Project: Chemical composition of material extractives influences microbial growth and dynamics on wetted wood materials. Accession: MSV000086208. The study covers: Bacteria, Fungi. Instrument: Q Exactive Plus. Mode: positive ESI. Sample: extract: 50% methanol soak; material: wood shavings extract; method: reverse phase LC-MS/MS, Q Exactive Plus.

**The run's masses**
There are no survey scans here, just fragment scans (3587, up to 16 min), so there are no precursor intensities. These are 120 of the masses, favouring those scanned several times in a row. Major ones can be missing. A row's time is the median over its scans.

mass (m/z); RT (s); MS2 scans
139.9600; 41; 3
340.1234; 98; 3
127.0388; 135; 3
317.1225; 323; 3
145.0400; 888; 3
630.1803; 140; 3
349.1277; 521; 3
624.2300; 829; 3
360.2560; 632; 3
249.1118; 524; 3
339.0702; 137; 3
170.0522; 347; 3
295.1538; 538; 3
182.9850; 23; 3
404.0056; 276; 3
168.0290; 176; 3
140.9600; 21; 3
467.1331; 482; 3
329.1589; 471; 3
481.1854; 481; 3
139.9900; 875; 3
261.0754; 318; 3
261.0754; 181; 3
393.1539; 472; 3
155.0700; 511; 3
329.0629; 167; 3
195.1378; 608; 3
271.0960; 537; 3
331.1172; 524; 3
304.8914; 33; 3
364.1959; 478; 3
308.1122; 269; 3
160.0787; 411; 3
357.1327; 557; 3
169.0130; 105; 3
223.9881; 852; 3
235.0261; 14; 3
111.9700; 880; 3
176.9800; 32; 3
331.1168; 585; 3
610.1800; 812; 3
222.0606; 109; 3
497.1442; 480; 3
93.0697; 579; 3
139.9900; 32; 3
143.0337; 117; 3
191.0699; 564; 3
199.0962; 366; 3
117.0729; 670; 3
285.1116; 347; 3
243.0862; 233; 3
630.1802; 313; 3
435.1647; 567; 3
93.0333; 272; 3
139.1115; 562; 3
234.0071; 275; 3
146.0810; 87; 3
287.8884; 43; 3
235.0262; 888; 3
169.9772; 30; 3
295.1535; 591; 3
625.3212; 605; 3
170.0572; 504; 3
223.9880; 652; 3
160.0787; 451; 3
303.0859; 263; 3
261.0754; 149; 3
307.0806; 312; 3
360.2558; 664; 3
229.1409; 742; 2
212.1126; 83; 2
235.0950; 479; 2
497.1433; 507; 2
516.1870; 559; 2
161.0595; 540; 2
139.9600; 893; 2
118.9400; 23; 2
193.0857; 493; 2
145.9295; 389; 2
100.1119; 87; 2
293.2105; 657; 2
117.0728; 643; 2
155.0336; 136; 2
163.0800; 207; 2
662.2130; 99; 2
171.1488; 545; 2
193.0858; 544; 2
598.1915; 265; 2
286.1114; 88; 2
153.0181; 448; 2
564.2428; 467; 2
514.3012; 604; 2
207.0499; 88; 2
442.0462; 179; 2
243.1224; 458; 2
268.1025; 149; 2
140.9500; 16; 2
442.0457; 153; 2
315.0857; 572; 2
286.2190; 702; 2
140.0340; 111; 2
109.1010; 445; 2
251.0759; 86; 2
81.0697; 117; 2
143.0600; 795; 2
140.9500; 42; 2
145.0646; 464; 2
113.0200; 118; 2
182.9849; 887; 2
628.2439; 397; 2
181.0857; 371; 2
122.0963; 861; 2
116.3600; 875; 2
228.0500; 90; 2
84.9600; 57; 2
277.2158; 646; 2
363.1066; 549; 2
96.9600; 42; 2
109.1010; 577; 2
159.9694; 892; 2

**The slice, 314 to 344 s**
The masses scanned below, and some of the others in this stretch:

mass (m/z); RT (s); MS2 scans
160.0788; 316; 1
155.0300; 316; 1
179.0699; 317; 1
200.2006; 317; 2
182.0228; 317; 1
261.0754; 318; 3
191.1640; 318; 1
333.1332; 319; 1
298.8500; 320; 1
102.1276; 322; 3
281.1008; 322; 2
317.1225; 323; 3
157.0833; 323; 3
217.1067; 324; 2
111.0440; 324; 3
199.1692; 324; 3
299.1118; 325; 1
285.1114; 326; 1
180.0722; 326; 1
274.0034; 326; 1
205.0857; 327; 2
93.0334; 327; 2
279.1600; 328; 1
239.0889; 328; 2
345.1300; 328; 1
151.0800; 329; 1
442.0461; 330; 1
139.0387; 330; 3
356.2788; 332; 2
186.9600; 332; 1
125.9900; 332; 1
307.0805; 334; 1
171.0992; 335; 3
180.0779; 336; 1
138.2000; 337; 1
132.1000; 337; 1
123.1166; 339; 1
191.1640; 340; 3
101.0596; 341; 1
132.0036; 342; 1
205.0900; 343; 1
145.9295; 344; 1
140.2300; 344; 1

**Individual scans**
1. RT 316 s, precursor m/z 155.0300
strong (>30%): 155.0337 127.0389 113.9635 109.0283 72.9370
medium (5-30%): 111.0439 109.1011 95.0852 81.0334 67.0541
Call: No formula scored well. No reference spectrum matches.

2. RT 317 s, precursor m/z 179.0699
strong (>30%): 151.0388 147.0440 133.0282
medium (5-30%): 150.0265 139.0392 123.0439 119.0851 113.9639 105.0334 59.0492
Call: Composition C10H11O3+; not identified further.
Peaks: 59.0492: C3H7O+; 105.0334: C7H5O+; 123.0439: C7H7O2+; 133.0282: C8H5O2+; 139.0392: C7H7O3+; 147.0440: C9H7O2+; 151.0388: C8H7O3+

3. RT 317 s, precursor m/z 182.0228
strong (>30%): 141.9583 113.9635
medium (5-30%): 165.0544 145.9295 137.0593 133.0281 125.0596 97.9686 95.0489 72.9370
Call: Likely inorganic or metal-containing ion.

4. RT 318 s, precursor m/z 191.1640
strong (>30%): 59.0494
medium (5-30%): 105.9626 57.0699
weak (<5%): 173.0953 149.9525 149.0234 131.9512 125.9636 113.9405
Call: Likely formula C10H22O3 ([M+H]+, ion C10H23O3+). Likely class: Organooxygen compounds.
Candidates for C10H22O3 [M+H]+, with the chance of each: 0.20 1-(1-butoxypropan-2-yloxy)propan-2-ol, CCCCOCC(C)OCC(C)O; 0.04 2-(2-butoxypropoxy)propan-1-ol, CCCCOC(C)COC(C)CO; 0.76 something else
Peaks: 57.0699: C4H9+; 59.0494: C3H7O+

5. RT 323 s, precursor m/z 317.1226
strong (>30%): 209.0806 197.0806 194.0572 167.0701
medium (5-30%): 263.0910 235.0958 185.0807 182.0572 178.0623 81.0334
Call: Likely formula C14H20O8 ([M+H]+, ion C14H21O8+).
Peaks: 81.0334: C5H5O+; 167.0701: C9H11O3+; 178.0623: C10H10O3+•; 182.0572: C9H10O4+•; 185.0807: C9H13O4+; 194.0572: C10H10O4+•; 197.0806: C10H13O4+; 209.0806: C11H13O4+; 235.0958: C13H15O4+; 263.0910: C14H15O5+

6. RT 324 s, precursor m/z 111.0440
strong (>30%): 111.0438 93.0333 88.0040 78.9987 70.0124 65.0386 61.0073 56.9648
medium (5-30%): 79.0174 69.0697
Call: Likely formula C6H6O2 ([M+H]+, ion C6H7O2+).

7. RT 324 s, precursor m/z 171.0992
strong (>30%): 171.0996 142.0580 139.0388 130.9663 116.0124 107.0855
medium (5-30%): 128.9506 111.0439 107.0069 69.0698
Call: By mass alone: 111.0439 C6H7O2+. No formula scored well. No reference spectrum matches.

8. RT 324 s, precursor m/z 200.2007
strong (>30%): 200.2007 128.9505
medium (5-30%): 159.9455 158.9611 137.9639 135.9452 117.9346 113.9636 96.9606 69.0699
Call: Ion formula probably C12H26NO+. The call may need more than this one scan. Much of the strong signal is not assigned to this ion.

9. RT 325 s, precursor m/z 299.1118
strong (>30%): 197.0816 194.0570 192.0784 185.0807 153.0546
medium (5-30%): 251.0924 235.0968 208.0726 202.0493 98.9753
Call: Comes out with scan 5, and the two masses fit one molecule, C14H20O8, as [M+H]+ there and [M+H-H2O]+ here. So this ion is probably C14H19O7+.
Peaks: 153.0546: C8H9O3+; 185.0807: C9H13O4+; 192.0784: C11H12O3+•; 194.0570: C10H10O4+•; 208.0726: C11H12O4+•; 235.0968: C13H15O4+

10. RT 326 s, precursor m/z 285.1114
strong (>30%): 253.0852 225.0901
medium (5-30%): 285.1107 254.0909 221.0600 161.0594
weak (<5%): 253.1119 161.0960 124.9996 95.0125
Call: Composition C17H17O4+; not identified further.
Peaks: 161.0594: C10H9O2+; 161.0960: C11H13O+; 221.0600: C15H9O2+; 225.0901: C15H13O2+; 253.0852: C16H13O3+; 285.1107: C17H17O4+ precursor

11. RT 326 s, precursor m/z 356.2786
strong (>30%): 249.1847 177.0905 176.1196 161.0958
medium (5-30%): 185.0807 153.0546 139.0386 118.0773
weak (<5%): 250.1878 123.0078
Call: [M+NH4]+ of C20H34O4; best candidate, uncertain: 1,4-bis(2-tert-butylperoxypropan-2-yl)benzene, CC(C)(C)OOC(C)(C)c1ccc(C(C)(C)OOC(C)(C)C)cc1.
Candidates for C20H34O4 [M+NH4]+, with the chance of each: 0.56 1,4-bis(2-tert-butylperoxypropan-2-yl)benzene, CC(C)(C)OOC(C)(C)c1ccc(C(C)(C)OOC(C)(C)C)cc1; 0.44 something else
Peaks: 118.0773: C9H10+•; 139.0386: C7H7O3+; 153.0546: C8H9O3+; 161.0958: C11H13O+; 176.1196: C12H16O+•; 177.0905: C11H13O2+; 185.0807: C9H13O4+

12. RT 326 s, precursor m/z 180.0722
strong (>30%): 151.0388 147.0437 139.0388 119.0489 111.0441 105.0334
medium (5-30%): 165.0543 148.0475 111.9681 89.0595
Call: No formula scored well. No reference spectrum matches.

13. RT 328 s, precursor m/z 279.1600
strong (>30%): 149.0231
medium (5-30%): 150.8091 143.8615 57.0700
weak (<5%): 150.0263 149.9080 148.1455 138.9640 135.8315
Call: Ion formula probably C16H23O4+. A better scan would help confirm this.
Candidates for C16H22O4 [M+H]+, with the chance of each: 0.24 Dibutyl phthalate, CCCCOC(=O)c1ccccc1C(=O)OCCCC; 0.06 Diisobutyl phthalate, CC(C)COC(=O)c1ccccc1C(=O)OCC(C)C; 0.03 MEHP, CCCCC(CC)COC(=O)c1ccccc1C(=O)O; 0.03 Octyl hydrogen phthalate, CCCCCCCCOC(=O)c1ccccc1C(=O)O; 0.64 something else
Peaks: 57.0700: C4H9+; 149.0231: C8H5O3+

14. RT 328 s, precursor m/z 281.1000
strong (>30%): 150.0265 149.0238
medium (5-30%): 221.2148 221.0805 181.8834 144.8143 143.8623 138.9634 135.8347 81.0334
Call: By mass alone: 81.0334 C5H5O+. No formula scored well. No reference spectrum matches.

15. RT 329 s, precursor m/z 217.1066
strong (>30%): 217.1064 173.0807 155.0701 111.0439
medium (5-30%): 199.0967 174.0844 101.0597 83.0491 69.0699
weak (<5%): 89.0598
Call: [M+H]+ of C10H16O5; best candidate, uncertain: Lactone G (AA-DEG), O=C1CCCCC(=O)OCCOCCO1.
Candidates for C10H16O5 [M+H]+, with the chance of each: 0.61 Lactone G (AA-DEG), O=C1CCCCC(=O)OCCOCCO1; 0.39 something else
Peaks: 69.0699: C5H9+; 83.0491: C5H7O+; 101.0597: C5H9O2+; 111.0439: C6H7O2+; 155.0701: C8H11O3+; 173.0807: C8H13O4+; 199.0967: C10H15O4+; 217.1064: C10H17O5+ precursor

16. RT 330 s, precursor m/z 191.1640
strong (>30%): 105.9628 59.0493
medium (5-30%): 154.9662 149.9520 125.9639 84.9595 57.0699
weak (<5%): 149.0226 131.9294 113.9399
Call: Likely formula C10H22O3 ([M+H]+, ion C10H23O3+). Likely class: Organooxygen compounds.
Candidates for C10H22O3 [M+H]+, with the chance of each: 0.18 1-(1-butoxypropan-2-yloxy)propan-2-ol, CCCCOCC(C)OCC(C)O; 0.05 2-(2-butoxypropoxy)propan-1-ol, CCCCOC(C)COC(C)CO; 0.77 something else
Peaks: 57.0699: C4H9+; 59.0493: C3H7O+

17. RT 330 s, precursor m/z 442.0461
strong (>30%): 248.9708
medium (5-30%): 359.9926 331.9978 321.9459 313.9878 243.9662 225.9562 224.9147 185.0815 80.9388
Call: Likely inorganic or metal-containing ion.

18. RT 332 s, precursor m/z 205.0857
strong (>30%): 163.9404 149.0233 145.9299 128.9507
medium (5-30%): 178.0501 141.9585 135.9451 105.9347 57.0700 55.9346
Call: [M+H-H2O]+ of C12H14O4; best candidate, uncertain: Monobutyl phthalate, CCCCOC(=O)c1ccccc1C(=O)O. Much of the strong signal is not assigned to this ion.

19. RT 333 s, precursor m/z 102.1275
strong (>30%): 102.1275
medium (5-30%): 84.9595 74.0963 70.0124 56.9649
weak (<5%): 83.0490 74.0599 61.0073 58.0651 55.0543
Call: Composition C6H16N+; not identified further.

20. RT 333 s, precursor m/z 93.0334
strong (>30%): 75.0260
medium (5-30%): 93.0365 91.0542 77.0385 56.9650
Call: Composition C6H5O+; not identified further. This ion alone may not settle the call.

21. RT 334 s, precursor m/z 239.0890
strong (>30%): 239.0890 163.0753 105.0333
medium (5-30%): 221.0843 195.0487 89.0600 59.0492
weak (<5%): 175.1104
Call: [M+Na]+ of C10H16O5; best candidate, uncertain: Lactone G (AA-DEG), O=C1CCCCC(=O)OCCOCCO1. This ion alone may not settle the call.
Peaks: 59.0492: C3H7O+; 89.0600: C4H9O2+; 105.0333: C7H5O+; 163.0753: C10H11O2+; 239.0890: C10H16NaO5+ precursor

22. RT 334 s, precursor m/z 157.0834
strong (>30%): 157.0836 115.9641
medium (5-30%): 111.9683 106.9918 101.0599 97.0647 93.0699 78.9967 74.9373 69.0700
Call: Ion formula probably C6H14NaO3+. This ion alone may not settle the call.

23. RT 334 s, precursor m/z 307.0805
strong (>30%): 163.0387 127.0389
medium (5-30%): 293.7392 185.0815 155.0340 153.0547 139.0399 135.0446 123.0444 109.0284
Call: [M+H]+ of C15H14O7; a weak lead is Leucocyanidin, Oc1cc(O)c2c(c1)OC(c1ccc(O)c(O)c1)C(O)C2O or something close to it.
Candidates for C15H14O7 [M+H]+, with the chance of each: 0.13 Leucocyanidin, Oc1cc(O)c2c(c1)OC(c1ccc(O)c(O)c1)C(O)C2O; 0.09 Oc1ccc(C2Oc3cc(O)cc(O)c3C(O)C2O)c(O)c1; 0.78 something else
Peaks: 109.0284: C6H5O2+; 123.0444: C7H7O2+; 127.0389: C6H7O3+; 135.0446: C8H7O2+; 153.0547: C8H9O3+; 155.0340: C7H7O4+; 163.0387: C9H7O3+

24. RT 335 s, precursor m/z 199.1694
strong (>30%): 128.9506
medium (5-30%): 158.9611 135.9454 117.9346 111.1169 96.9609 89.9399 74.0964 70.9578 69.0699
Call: Likely formula C12H22O2 ([M+H]+, ion C12H23O2+). Much of the strong signal is not assigned to this ion.

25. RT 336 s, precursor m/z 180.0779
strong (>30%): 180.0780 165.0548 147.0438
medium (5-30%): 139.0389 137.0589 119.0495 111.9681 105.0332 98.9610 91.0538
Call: By mass alone: 139.0389 C7H7O3+, 91.0538 C7H7+. Possible markers: 91.0538 (benzyl or tropylium). Candidate ion formulas, none certain: C6H15NO3P+, score 0.15. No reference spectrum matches.

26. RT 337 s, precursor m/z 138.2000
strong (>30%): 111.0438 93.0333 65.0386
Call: No formula scored well. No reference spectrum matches.

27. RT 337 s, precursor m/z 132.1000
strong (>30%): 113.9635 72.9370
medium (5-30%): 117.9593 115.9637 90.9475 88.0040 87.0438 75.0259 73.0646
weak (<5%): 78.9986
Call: By mass alone: 87.0438 C4H7O2+, 73.0646 C4H9O+. No formula scored well. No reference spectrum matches.

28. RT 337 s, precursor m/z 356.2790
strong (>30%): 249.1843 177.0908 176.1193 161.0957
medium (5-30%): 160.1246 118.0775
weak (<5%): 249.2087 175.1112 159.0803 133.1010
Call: [M+NH4]+ of C20H34O4; best candidate, uncertain: 1,4-bis(2-tert-butylperoxypropan-2-yl)benzene, CC(C)(C)OOC(C)(C)c1ccc(C(C)(C)OOC(C)(C)C)cc1.
Candidates for C20H34O4 [M+NH4]+, with the chance of each: 0.57 1,4-bis(2-tert-butylperoxypropan-2-yl)benzene, CC(C)(C)OOC(C)(C)c1ccc(C(C)(C)OOC(C)(C)C)cc1; 0.43 something else
Peaks: 118.0775: C9H10+•; 161.0957: C11H13O+; 175.1112: C12H15O+; 176.1193: C12H16O+•; 177.0908: C11H13O2+

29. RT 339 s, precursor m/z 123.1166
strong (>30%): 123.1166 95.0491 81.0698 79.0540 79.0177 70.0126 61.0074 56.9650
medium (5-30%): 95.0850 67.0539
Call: Ion formula probably C9H15+. The call may need more than this one scan.

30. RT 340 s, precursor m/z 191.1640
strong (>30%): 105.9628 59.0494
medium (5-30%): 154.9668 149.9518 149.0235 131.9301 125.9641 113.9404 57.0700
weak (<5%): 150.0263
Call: Likely formula C10H22O3 ([M+H]+, ion C10H23O3+). Much of the strong signal is not assigned to this ion.

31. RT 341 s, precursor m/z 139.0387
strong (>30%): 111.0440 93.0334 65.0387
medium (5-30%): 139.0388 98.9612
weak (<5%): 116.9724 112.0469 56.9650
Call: [M+H]+ of C7H6O3; best candidate, uncertain: 3,4-Dihydroxybenzaldehyde, O=Cc1ccc(O)c(O)c1.
Candidates for C7H6O3 [M+H]+, with the chance of each: 0.60 3,4-Dihydroxybenzaldehyde, O=Cc1ccc(O)c(O)c1; 0.06 2,3-Dihydroxybenzaldehyde, O=Cc1cccc(O)c1O; 0.04 2,5-Dihydroxybenzaldehyde, O=Cc1cc(O)ccc1O; 0.30 something else
Peaks: 65.0387: C5H5+; 93.0334: C6H5O+; 111.0440: C6H7O2+; 139.0388: C7H7O3+ precursor

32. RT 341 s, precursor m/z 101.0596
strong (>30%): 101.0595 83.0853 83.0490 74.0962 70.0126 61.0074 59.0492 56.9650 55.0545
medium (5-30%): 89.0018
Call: Composition C5H9O2+; not identified further. Possibly formed in the source.

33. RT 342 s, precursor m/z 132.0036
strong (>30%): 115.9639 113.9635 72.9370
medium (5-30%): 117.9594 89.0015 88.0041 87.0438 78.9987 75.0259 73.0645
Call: No formula scored well. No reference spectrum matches.

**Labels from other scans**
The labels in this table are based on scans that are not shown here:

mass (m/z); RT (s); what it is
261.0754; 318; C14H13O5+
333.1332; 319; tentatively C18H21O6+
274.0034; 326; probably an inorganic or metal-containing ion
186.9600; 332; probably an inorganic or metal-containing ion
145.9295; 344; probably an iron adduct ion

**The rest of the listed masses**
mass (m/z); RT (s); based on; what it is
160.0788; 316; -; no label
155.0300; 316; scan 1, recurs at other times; no label (perhaps background, or a peak's tail)
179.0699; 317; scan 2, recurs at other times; C10H11O3+ (perhaps background, or a peak's tail)
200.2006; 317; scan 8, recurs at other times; tentatively C12H26NO+ (the spectrum may be mixed) (perhaps background, or a peak's tail)
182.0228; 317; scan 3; probably an inorganic or metal-containing ion
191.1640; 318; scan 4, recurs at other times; probably C10H22O3 [M+H]+ (perhaps background, or a peak's tail)
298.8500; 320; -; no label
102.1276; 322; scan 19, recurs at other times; probably C6H16N+ (perhaps background, or a peak's tail)
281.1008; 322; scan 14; no label
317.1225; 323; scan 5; probably C14H20O8 [M+H]+
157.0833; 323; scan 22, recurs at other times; tentatively C6H14NaO3+ (perhaps background, or a peak's tail)
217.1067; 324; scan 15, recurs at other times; tentatively Lactone G (AA-DEG), C10H16O5 [M+H]+, usually a lab contaminant (perhaps background, or a peak's tail)
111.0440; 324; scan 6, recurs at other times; probably C6H6O2 [M+H]+ (perhaps background, or a peak's tail)
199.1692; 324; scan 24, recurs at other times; probably C12H22O2 [M+H]+ (the spectrum may be mixed) (perhaps background, or a peak's tail)
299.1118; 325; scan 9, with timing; probably [M+H-H2O]+ of the molecule that gives 317.1225 (C14H20O8)
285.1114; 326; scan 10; C17H17O4+
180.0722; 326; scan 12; no label
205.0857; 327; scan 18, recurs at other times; tentatively Monobutyl phthalate, C12H14O4 [M+H-H2O]+ (the spectrum may be mixed), usually a lab contaminant (perhaps background, or a peak's tail)
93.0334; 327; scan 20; probably C6H5O+
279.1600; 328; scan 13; tentatively C16H23O4+
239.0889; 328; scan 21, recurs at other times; tentatively Lactone G (AA-DEG), C10H16O5 [M+Na]+, usually a lab contaminant (perhaps background, or a peak's tail)
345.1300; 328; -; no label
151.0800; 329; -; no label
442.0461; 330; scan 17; probably an inorganic or metal-containing ion
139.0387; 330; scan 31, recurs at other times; tentatively 3,4-Dihydroxybenzaldehyde, C7H6O3 [M+H]+ (perhaps background, or a peak's tail)
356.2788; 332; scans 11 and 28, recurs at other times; tentatively 1,4-bis(2-tert-butylperoxypropan-2-yl)benzene, C20H34O4 [M+NH4]+, usually a lab contaminant (perhaps background, or a peak's tail)
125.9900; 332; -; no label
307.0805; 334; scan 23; tentatively Leucocyanidin or an isomer, C15H14O7 [M+H]+
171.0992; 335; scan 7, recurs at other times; no label (perhaps background, or a peak's tail)
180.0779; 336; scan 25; no label
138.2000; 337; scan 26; no label
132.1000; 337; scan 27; no label
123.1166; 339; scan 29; tentatively C9H15+
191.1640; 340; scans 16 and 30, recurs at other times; probably C10H22O3 [M+H]+ (perhaps background, or a peak's tail)
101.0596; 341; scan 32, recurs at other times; probably C5H9O2+ (perhaps background, or a peak's tail)
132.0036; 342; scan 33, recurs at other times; no label (perhaps background, or a peak's tail)
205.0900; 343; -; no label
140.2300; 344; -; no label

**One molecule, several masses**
- At 323 s, 2 masses probably come from one molecule, C14H20O8: 317.1225 [M+H]+ and 299.1118 [M+H-H2O]+.